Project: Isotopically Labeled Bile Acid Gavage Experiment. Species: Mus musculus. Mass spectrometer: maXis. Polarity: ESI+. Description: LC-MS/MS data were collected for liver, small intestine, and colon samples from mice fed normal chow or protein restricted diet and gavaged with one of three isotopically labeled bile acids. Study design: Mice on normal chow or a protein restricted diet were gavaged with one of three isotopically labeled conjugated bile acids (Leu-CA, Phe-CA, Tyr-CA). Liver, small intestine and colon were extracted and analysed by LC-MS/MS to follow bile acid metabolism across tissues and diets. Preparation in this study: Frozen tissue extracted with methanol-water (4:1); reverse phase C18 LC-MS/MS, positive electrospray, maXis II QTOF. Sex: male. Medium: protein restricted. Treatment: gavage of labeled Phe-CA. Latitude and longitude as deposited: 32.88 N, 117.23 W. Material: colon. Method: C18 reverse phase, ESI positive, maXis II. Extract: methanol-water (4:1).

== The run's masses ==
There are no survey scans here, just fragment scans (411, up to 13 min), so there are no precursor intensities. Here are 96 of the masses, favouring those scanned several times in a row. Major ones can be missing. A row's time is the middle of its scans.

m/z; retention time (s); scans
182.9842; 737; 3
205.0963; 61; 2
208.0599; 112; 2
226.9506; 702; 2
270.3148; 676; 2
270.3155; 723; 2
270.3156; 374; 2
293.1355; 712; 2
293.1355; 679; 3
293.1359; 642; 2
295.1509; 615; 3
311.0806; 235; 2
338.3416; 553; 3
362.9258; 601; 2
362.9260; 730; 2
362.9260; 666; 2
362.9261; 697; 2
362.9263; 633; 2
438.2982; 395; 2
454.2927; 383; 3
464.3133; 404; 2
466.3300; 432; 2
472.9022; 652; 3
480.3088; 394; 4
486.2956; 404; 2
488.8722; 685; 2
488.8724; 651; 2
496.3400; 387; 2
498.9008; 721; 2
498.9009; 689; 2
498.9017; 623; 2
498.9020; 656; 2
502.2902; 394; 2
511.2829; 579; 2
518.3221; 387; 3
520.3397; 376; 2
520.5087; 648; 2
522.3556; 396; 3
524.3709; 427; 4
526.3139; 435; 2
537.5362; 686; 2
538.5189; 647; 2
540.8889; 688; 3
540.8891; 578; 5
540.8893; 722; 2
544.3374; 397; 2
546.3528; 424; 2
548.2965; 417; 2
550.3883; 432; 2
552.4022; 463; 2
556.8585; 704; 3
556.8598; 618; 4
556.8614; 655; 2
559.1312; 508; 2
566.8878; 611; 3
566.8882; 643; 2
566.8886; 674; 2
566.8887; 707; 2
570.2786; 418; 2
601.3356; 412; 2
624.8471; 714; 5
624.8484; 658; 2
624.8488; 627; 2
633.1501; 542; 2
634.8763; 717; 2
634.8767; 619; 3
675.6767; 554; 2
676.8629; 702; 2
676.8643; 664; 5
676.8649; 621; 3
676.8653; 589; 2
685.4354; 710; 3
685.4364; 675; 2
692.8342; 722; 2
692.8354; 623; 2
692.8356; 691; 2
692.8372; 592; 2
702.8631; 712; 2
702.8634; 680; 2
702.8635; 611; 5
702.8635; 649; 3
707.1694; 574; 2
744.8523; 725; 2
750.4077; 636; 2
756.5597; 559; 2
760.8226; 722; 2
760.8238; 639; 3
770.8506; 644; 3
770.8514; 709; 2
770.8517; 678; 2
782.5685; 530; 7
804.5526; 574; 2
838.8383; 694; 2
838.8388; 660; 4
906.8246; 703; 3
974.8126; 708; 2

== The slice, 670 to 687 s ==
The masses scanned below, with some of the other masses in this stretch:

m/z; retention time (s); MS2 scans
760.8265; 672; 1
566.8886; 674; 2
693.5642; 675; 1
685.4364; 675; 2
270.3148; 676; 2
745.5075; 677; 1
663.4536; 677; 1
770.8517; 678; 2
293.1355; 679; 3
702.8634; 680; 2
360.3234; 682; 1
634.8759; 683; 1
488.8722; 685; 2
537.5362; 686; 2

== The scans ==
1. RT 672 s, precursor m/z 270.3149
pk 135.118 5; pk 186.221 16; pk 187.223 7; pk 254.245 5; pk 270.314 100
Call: The ion is C18H40N+.

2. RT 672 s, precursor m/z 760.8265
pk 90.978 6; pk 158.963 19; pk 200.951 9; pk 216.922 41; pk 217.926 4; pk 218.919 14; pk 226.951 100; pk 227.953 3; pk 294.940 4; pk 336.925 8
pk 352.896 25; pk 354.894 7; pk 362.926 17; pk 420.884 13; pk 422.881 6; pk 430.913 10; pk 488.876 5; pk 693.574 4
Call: Reads as salt cluster ion (C10H10O20ClNa12+). Confidence 0.61.

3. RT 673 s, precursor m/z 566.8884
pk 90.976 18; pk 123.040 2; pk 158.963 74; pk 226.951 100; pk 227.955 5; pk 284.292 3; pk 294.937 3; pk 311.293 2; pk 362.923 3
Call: Reads as salt cluster ion. Confidence 0.80.

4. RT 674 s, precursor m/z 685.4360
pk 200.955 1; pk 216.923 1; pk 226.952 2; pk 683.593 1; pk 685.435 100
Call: The ion is C42H63NaO4P+. This ion alone may not settle the call.

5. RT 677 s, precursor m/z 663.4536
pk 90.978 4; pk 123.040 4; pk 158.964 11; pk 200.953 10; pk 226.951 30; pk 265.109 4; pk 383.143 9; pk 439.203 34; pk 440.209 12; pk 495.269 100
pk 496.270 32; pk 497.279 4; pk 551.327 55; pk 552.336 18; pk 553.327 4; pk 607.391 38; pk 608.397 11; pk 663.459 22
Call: [M+H]+ of C42H63O4P, probably Tris(2,4-di-tert-butylphenyl)phosphate, CC(C)(C)c1ccc(OP(=O)(Oc2ccc(C(C)(C)C)cc2C(C)(C)C)Oc2ccc(C(C)(C)C)cc2C(C)(C)C)c(C(C)(C)C)c1.

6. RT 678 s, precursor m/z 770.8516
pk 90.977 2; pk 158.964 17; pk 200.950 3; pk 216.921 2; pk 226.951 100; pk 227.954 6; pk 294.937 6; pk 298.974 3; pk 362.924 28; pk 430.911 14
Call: Reads as salt cluster ion. A better scan would help confirm this. Confidence 0.88.

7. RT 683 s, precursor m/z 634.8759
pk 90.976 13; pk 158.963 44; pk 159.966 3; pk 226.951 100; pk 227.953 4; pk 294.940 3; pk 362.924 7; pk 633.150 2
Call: Reads as salt cluster ion. Confidence 0.80.

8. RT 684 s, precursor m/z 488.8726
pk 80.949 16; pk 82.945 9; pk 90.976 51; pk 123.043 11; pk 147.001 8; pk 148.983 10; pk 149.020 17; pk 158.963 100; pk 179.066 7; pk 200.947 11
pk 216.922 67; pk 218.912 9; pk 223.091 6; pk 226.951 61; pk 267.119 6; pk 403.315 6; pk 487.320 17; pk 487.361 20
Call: Reads as inorganic or metal-containing ion. Confidence 0.80.

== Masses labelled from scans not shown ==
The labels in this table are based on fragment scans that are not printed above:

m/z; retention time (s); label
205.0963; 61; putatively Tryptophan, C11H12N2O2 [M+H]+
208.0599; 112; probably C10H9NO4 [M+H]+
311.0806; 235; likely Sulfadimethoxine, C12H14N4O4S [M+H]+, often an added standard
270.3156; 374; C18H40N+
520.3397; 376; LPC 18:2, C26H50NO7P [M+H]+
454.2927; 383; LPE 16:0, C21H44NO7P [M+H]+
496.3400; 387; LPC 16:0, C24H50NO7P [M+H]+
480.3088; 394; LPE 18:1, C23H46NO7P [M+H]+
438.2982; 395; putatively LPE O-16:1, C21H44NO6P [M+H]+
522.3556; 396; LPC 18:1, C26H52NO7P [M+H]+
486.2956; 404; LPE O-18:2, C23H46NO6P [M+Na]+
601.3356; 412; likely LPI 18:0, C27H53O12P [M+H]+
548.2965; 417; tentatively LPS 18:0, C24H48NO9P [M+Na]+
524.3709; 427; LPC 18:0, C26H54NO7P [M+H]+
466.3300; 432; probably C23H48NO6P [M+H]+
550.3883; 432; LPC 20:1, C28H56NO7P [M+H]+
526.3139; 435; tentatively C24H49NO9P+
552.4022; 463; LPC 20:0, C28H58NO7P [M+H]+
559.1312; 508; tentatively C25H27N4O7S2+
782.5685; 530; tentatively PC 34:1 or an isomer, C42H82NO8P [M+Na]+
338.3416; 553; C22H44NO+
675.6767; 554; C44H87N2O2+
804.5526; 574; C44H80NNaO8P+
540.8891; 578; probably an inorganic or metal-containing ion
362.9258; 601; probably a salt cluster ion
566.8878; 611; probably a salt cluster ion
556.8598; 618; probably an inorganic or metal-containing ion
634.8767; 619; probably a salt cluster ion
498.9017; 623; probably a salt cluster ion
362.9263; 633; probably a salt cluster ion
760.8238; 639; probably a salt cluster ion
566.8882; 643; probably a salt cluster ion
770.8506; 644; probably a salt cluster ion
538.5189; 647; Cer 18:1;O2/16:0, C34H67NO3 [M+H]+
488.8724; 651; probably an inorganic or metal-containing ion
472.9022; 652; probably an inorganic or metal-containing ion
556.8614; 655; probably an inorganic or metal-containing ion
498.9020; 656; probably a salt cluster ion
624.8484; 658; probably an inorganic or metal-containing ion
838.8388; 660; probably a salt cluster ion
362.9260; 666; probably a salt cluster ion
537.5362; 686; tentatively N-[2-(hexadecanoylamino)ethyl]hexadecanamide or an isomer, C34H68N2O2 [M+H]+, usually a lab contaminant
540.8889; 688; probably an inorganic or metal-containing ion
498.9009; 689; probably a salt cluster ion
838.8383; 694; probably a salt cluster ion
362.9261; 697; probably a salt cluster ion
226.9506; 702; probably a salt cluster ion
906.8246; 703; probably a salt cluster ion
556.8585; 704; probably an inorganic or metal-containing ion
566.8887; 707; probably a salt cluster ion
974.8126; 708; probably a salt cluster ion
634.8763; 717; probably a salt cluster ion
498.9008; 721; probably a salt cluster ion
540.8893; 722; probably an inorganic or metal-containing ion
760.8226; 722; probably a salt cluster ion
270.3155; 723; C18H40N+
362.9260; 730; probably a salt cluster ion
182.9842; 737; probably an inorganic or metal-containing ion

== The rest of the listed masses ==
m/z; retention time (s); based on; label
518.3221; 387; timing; probably [M+Na]+ of the molecule that gives 496.3400 (LPC 16:0)
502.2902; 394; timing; probably [M+Na]+ of the molecule that gives 480.3088 (LPE 18:1)
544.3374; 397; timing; probably [M+Na]+ of the molecule that gives 522.3556 (LPC 18:1)
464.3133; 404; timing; probably [M+H]+ of the molecule that gives 486.2956 (LPE O-18:2)
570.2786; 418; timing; probably [M+2Na-H]+ of the molecule that gives 548.2965 (tentatively LPS 18:0)
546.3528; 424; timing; probably [M+Na]+ of the molecule that gives 524.3709 (LPC 18:0)
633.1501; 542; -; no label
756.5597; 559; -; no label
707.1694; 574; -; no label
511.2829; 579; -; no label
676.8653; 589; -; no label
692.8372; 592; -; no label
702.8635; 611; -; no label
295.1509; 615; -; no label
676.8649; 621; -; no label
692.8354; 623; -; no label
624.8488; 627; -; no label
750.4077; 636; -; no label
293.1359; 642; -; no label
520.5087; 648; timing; probably [M+H-H2O]+ of the molecule that gives 538.5189 (Cer 18:1;O2/16:0)
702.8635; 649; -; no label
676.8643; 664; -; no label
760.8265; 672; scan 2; probably a salt cluster ion
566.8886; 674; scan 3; probably a salt cluster ion
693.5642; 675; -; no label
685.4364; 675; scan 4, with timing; probably [M+Na]+ of the molecule that gives 663.4536 (likely Tris(2,4-di-tert-butylphenyl)phosphate), usually a lab contaminant
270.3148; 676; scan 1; probably C18H40N+
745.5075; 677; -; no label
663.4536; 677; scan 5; likely Tris(2,4-di-tert-butylphenyl)phosphate, C42H63O4P [M+H]+, usually a lab contaminant
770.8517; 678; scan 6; probably a salt cluster ion
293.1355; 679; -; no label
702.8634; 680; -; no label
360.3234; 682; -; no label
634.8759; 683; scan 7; probably a salt cluster ion
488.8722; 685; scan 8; probably an inorganic or metal-containing ion
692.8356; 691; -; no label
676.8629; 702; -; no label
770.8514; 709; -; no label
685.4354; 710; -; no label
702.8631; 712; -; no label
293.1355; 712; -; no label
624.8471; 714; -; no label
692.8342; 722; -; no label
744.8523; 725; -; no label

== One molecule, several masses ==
- At 387 s, 2 masses probably come from one molecule, LPC 16:0 (C24H50NO7P): 496.3400 [M+H]+ and 518.3221 [M+Na]+.
- At 394 s, 2 masses probably come from one molecule, LPE 18:1 (C23H46NO7P): 480.3088 [M+H]+ and 502.2902 [M+Na]+.
- At 396 s, 2 masses probably come from one molecule, LPC 18:1 (C26H52NO7P): 522.3556 [M+H]+ and 544.3374 [M+Na]+.
- At 404 s, 2 masses probably come from one molecule, LPE O-18:2 (C23H46NO6P): 486.2956 [M+Na]+ and 464.3133 [M+H]+.
- At 417 s, 2 masses probably come from one molecule, tentatively LPS 18:0 (C24H48NO9P): 548.2965 [M+Na]+ and 570.2786 [M+2Na-H]+.
- At 427 s, 2 masses probably come from one molecule, LPC 18:0 (C26H54NO7P): 524.3709 [M+H]+ and 546.3528 [M+Na]+.
- At 647 s, 2 masses probably come from one molecule, Cer 18:1;O2/16:0 (C34H67NO3): 538.5189 [M+H]+ and 520.5087 [M+H-H2O]+.
- At 677 s, 2 masses probably come from one molecule, likely Tris(2,4-di-tert-butylphenyl)phosphate (C42H63O4P), usually a lab contaminant: 663.4536 [M+H]+ and 685.4364 [M+Na]+.